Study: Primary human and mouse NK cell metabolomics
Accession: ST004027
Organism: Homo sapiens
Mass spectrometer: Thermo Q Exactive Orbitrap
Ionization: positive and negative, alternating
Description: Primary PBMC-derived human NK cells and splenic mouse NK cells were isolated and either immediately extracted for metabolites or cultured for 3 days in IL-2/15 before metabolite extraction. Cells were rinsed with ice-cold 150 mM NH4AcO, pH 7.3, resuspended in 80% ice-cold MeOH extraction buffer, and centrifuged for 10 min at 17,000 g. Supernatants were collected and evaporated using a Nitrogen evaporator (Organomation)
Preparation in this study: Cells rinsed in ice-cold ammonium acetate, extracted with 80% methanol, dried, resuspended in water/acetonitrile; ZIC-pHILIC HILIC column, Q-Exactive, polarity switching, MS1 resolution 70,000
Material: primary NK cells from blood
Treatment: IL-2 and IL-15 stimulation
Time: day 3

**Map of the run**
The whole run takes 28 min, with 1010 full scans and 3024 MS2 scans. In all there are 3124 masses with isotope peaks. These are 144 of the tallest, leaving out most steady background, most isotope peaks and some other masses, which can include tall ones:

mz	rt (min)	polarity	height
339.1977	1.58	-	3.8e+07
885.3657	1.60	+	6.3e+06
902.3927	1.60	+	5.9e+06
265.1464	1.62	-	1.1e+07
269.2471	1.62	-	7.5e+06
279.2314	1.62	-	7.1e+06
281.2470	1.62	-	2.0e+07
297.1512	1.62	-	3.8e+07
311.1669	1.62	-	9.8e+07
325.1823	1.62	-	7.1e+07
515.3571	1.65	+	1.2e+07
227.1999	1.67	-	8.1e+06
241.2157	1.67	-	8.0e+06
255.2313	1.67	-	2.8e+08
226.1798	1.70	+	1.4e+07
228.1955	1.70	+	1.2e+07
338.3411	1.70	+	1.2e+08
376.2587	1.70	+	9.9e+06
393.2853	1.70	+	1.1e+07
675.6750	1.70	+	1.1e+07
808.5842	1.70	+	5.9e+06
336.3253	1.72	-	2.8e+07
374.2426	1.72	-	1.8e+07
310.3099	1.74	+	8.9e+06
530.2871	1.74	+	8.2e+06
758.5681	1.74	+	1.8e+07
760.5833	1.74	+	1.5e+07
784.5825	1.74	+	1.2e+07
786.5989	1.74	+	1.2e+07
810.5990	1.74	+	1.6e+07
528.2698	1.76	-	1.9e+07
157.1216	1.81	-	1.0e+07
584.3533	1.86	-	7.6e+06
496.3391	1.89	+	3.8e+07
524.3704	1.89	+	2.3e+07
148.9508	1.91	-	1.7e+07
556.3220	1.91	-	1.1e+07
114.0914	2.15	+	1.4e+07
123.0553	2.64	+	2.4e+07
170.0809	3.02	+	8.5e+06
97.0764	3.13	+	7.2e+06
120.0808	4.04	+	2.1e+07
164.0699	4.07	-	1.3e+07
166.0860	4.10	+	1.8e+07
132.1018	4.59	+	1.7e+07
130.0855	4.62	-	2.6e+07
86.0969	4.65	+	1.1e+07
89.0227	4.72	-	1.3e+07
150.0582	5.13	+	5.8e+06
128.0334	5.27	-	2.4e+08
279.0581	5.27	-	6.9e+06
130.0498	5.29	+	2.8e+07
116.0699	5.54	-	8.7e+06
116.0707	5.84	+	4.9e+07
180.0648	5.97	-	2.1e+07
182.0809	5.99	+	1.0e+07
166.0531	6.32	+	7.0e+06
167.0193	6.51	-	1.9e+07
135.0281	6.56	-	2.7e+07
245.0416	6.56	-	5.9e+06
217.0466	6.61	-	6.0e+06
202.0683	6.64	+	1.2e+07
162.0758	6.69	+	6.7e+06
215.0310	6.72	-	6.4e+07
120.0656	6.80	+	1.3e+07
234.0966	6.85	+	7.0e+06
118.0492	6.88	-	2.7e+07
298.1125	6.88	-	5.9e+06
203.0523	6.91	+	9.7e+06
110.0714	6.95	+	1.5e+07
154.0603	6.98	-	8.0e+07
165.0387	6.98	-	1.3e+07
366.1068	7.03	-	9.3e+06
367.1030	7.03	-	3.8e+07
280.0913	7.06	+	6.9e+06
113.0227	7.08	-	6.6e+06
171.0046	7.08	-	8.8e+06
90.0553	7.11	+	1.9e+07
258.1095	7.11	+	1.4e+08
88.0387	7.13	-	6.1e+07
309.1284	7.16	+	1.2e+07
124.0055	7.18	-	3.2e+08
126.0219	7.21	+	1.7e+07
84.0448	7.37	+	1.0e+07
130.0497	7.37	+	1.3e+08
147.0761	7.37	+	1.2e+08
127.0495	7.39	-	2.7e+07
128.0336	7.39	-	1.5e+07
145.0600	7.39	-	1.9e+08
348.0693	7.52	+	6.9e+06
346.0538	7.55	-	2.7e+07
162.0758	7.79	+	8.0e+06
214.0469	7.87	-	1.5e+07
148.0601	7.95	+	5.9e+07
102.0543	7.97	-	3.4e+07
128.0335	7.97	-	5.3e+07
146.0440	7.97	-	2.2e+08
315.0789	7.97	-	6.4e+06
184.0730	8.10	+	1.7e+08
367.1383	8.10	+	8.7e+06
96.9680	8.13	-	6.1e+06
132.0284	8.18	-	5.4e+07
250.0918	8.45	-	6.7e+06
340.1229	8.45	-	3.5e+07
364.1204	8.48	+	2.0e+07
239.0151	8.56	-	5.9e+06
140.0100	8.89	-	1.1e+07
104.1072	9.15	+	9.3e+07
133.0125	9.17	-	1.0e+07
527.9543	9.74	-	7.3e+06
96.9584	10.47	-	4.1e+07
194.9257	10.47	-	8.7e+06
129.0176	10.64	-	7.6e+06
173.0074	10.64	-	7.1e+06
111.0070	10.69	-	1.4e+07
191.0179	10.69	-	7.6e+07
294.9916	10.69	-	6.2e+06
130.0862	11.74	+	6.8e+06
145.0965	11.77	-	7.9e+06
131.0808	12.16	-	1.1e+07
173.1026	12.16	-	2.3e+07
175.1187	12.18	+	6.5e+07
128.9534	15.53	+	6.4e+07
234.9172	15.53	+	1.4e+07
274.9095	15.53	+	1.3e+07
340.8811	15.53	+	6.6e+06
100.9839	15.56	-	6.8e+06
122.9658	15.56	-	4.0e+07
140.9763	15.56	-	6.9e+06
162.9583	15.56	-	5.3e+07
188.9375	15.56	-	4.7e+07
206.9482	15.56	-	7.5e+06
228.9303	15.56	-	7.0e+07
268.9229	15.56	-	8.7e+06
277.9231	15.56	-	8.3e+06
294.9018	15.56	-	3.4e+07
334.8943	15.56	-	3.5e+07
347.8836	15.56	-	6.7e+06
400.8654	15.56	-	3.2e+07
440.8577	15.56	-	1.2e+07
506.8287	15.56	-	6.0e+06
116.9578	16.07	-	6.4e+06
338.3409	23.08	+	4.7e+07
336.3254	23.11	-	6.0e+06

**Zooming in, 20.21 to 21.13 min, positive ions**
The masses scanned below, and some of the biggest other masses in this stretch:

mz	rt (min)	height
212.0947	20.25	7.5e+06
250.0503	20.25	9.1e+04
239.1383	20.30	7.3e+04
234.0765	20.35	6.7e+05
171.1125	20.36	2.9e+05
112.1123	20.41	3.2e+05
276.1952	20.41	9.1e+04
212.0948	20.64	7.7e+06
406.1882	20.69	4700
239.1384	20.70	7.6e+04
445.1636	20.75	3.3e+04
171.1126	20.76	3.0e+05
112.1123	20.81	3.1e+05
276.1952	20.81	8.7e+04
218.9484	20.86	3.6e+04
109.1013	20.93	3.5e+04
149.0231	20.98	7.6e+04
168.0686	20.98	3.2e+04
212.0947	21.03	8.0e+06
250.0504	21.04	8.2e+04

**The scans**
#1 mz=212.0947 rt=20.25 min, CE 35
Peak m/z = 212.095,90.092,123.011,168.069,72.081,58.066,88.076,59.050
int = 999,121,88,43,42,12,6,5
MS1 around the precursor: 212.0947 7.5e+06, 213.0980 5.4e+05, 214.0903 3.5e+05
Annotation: Ion formula C7H18NO4S+; adduct and structure open. Likely class: Organic sulfonic acids and derivatives.
Peak formulas, by exact mass:
  58.066 C3H8N+
  59.050 C3H7O+
  72.081 C4H10N+
  88.076 C4H10NO+
  90.092 C4H12NO+
  123.011 C3H7O3S+ loss of C4H11NO
  168.069 C5H14NO3S+ loss of C2H4O
  212.095 C7H18NO4S+ (precursor)

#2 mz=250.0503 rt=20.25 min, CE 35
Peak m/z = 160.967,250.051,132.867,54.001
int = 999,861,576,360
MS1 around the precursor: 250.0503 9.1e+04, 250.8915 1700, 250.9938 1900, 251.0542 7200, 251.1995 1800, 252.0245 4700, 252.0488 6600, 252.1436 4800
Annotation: Ion formula C7H17KNO4S+; adduct and structure open. This ion alone may not settle the call.
Peak formulas, by exact mass:
  160.967 C3H6KO3S+ loss of C4H11NO
  250.051 C7H17KNO4S+ (precursor)

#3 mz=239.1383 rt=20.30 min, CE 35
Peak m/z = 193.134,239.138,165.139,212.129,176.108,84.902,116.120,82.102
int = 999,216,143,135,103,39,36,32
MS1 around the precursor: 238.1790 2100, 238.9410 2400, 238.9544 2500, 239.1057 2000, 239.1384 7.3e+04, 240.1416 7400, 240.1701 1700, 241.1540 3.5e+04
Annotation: Ion formula C12H19N2O3+; adduct and structure open. Likely class: Carboxylic acids and derivatives.
Ranked candidates for C12H18N2O3 [M+H]+:
  O=C(O)C1C2CNCC(C2)C2CCCC(=O)N21: 0.04
  2-amino-6-(2-formyl-5-methylpyrrol-1-yl)hexanoic acid, Cc1ccc(C=O)n1CCCCC(N)C(=O)O (in silico): 0.04
  O=C(O)C1CC2(CN1)CC1(CCCC1)NC2=O: 0.03
  something else: 0.89
Peak formulas, by exact mass:
  165.139 C10H17N2+ loss of C2H2O3
  176.108 C11H14NO+ loss of CH5NO2
  193.134 C11H17N2O+ loss of CH2O2
  212.129 C11H18NO3+ loss of HCN
  239.138 C12H19N2O3+ (precursor)

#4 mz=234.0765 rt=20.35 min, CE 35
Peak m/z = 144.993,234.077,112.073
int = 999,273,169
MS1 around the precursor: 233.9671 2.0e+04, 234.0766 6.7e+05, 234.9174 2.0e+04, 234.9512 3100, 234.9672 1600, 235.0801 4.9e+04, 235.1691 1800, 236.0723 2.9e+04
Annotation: Likely formula C7H17NO4S ([M+Na]+, ion C7H17NNaO4S+). Likely class: Organic sulfonic acids and derivatives.
Ranked candidates for C7H17NO4S [M+Na]+:
  C[N+](C)(CCO)CCCS(=O)(=O)[O-]: 0.33
  something else: 0.67
Peak formulas, by exact mass:
  112.073 C4H11NNaO+
  144.993 C3H6NaO3S+ loss of C4H11NO
  234.077 C7H17NNaO4S+ (precursor)

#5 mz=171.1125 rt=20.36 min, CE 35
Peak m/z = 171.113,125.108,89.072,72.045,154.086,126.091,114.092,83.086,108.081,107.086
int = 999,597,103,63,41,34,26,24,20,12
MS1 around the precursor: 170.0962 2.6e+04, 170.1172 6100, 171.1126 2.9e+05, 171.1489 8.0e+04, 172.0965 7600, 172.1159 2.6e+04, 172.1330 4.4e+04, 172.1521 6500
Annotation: Ion formula C8H15N2O2+; adduct and structure open.
Peak formulas, by exact mass:
  72.045 C3H6NO+ loss of C5H9NO
  83.086 C6H11+ loss of C2H4N2O2
  89.072 C3H9N2O+ loss of C5H6O
  114.092 C6H12NO+ loss of C2H3NO
  125.108 C7H13N2+ loss of CH2O2
  126.091 C7H12NO+ loss of CH3NO
  154.086 C8H12NO2+ loss of NH3
  171.113 C8H15N2O2+ (precursor)

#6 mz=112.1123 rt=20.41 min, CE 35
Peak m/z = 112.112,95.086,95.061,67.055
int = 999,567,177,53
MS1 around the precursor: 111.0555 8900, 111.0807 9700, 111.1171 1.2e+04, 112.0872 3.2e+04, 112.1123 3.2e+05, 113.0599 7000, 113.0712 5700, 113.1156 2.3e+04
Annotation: Ion formula C7H14N+; adduct and structure open.
Peak formulas, by exact mass:
  67.055 C5H7+ loss of C2H7N
  95.086 C7H11+ loss of NH3
  112.112 C7H14N+ (precursor)

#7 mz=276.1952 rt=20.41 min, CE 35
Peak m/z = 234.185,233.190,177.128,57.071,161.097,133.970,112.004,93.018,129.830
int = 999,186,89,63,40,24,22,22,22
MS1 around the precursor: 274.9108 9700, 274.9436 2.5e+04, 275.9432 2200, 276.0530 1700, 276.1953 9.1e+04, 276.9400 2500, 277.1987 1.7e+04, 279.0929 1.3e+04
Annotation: Ion formula C17H26NO2+; adduct and structure open.
Peak formulas, by exact mass:
  57.071 C4H9+
  161.097 C11H13O+
  177.128 C12H17O+ loss of C5H9NO
  233.190 C16H25O+ loss of HNCO
  234.185 C15H24NO+ loss of C2H2O

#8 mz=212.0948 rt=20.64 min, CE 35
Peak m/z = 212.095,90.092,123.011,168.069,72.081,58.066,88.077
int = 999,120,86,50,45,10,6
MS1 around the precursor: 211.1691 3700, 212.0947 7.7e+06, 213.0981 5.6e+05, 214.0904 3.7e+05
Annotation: Ion formula C7H18NO4S+; adduct and structure open. Likely class: Organic sulfonic acids and derivatives.
Peak formulas, by exact mass:
  58.066 C3H8N+
  72.081 C4H10N+
  88.077 C4H10NO+
  90.092 C4H12NO+
  123.011 C3H7O3S+ loss of C4H11NO
  168.069 C5H14NO3S+ loss of C2H4O
  212.095 C7H18NO4S+ (precursor)

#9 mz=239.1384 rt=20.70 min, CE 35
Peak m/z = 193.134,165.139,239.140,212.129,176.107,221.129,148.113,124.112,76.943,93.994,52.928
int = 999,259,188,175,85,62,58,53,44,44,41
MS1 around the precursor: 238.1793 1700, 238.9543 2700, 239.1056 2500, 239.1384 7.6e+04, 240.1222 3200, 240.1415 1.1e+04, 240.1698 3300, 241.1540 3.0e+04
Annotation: Ion formula C12H19N2O3+; adduct and structure open. Likely class: Carboxylic acids and derivatives.
Ranked candidates for C12H18N2O3 [M+H]+:
  O=C(O)C1C2CNCC(C2)C2CCCC(=O)N21: 0.04
  2-amino-6-(2-formyl-5-methylpyrrol-1-yl)hexanoic acid, Cc1ccc(C=O)n1CCCCC(N)C(=O)O (in silico): 0.04
  O=C(O)C1CC2(CN1)CC1(CCCC1)NC2=O: 0.03
  something else: 0.89
Peak formulas, by exact mass:
  93.994 C4NO2+
  124.112 C8H14N+
  148.113 C10H14N+ loss of C2H5NO3
  165.139 C10H17N2+ loss of C2H2O3
  176.107 C11H14NO+ loss of CH5NO2
  193.134 C11H17N2O+ loss of CH2O2
  212.129 C11H18NO3+ loss of HCN
  221.129 C12H17N2O2+ loss of H2O
  239.140 C12H19N2O3+ (precursor)

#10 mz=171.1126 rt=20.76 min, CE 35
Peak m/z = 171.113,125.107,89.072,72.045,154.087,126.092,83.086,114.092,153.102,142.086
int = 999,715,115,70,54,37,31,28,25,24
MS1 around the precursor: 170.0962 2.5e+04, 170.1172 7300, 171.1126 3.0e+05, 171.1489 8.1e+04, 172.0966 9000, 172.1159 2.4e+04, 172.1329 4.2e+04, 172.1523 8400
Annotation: Ion formula C8H15N2O2+; adduct and structure open.
Peak formulas, by exact mass:
  72.045 C3H6NO+ loss of C5H9NO
  83.086 C6H11+ loss of C2H4N2O2
  89.072 C3H9N2O+ loss of C5H6O
  125.107 C7H13N2+ loss of CH2O2
  126.092 C7H12NO+ loss of CH3NO
  154.087 C8H12NO2+ loss of NH3
  171.113 C8H15N2O2+ (precursor)

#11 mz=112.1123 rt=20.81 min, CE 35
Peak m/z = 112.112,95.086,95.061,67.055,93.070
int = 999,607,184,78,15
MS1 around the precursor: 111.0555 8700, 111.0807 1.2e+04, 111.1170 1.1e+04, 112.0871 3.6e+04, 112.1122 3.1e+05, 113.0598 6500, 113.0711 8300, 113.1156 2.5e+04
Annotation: Ion formula C7H14N+; adduct and structure open.
Peak formulas, by exact mass:
  67.055 C5H7+ loss of C2H7N
  95.086 C7H11+ loss of NH3
  112.112 C7H14N+ (precursor)

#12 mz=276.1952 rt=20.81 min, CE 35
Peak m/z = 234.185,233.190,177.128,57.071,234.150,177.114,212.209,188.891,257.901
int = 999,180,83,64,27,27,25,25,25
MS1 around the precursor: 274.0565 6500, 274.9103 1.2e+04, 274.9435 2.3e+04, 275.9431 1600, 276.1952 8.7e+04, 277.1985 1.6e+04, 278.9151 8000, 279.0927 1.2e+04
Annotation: Ion formula C17H26NO2+; adduct and structure open.
Peak formulas, by exact mass:
  57.071 C4H9+
  177.128 C12H17O+ loss of C5H9NO
  233.190 C16H25O+ loss of HNCO
  234.185 C15H24NO+ loss of C2H2O

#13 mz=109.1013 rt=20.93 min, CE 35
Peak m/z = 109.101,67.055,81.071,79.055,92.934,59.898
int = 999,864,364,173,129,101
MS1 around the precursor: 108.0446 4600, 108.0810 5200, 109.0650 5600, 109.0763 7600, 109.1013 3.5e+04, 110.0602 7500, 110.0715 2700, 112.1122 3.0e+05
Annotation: Ion formula C8H13+; adduct and structure open.
Peak formulas, by exact mass:
  67.055 C5H7+ loss of C3H6
  79.055 C6H7+ loss of C2H6
  81.071 C6H9+ loss of C2H4
  109.101 C8H13+ (precursor)

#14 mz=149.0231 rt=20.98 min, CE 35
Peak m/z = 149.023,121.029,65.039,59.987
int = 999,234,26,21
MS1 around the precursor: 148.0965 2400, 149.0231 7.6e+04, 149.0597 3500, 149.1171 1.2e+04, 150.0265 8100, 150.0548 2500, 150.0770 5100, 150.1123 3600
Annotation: Ion formula C8H5O3+; adduct and structure open.
Peak formulas, by exact mass:
  65.039 C5H5+ loss of C3O3
  121.029 C7H5O2+ loss of CO
  149.023 C8H5O3+ (precursor)

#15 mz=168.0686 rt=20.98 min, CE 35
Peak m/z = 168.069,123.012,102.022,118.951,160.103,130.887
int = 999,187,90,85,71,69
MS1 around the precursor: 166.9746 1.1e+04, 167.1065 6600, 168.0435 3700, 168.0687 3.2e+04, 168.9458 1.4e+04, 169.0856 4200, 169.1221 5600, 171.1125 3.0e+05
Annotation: Ion formula C5H14NO3S+; adduct and structure open. May be an in-source fragment.

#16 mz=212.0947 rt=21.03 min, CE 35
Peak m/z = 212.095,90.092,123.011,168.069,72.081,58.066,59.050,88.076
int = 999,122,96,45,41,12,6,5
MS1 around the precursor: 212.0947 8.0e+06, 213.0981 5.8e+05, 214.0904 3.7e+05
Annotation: Ion formula C7H18NO4S+; adduct and structure open. Likely class: Organic sulfonic acids and derivatives.
Peak formulas, by exact mass:
  58.066 C3H8N+
  59.050 C3H7O+
  72.081 C4H10N+
  88.076 C4H10NO+
  90.092 C4H12NO+
  123.011 C3H7O3S+ loss of C4H11NO
  168.069 C5H14NO3S+ loss of C2H4O
  212.095 C7H18NO4S+ (precursor)

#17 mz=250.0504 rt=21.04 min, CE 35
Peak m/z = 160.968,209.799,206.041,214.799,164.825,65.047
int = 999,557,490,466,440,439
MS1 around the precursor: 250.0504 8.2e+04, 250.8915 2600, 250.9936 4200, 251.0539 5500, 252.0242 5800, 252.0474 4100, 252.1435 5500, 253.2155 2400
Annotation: Ion formula C7H17KNO4S+; adduct and structure open. This ion alone may not settle the call. Some main peaks are unassigned, so the spectrum may be mixed.

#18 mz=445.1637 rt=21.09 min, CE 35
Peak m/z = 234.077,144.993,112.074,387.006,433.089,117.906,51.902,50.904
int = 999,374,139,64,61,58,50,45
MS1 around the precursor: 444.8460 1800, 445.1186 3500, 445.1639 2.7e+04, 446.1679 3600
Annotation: Tentative composition C14H34N2NaO8S2+.

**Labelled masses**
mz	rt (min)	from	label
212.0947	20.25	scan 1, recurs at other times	C7H18NO4S+ (perhaps background, or a peak's tail)
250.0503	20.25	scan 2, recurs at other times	probably C7H17KNO4S+ (perhaps background, or a peak's tail)
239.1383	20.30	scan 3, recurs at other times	C12H19N2O3+ (perhaps background, or a peak's tail)
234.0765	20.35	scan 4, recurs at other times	probably C7H17NO4S [M+Na]+ (perhaps background, or a peak's tail)
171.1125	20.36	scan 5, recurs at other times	C8H15N2O2+ (perhaps background, or a peak's tail)
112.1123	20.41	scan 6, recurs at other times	C7H14N+ (perhaps background, or a peak's tail)
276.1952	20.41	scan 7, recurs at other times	C17H26NO2+ (perhaps background, or a peak's tail)
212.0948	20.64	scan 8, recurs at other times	C7H18NO4S+ (perhaps background, or a peak's tail)
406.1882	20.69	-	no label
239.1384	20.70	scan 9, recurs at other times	C12H19N2O3+ (perhaps background, or a peak's tail)
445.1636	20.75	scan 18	tentatively C14H34N2NaO8S2+
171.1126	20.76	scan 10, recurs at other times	C8H15N2O2+ (perhaps background, or a peak's tail)
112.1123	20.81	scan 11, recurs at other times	C7H14N+ (perhaps background, or a peak's tail)
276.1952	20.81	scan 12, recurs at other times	C17H26NO2+ (perhaps background, or a peak's tail)
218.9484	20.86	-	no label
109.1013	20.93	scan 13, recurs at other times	C8H13+ (perhaps background, or a peak's tail)
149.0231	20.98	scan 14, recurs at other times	C8H5O3+ (perhaps background, or a peak's tail)
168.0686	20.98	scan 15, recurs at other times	probably C5H14NO3S+ (perhaps background, or a peak's tail)
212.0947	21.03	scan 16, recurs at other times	C7H18NO4S+ (perhaps background, or a peak's tail)
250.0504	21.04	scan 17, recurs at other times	probably C7H17KNO4S+ (the spectrum may be mixed) (perhaps background, or a peak's tail)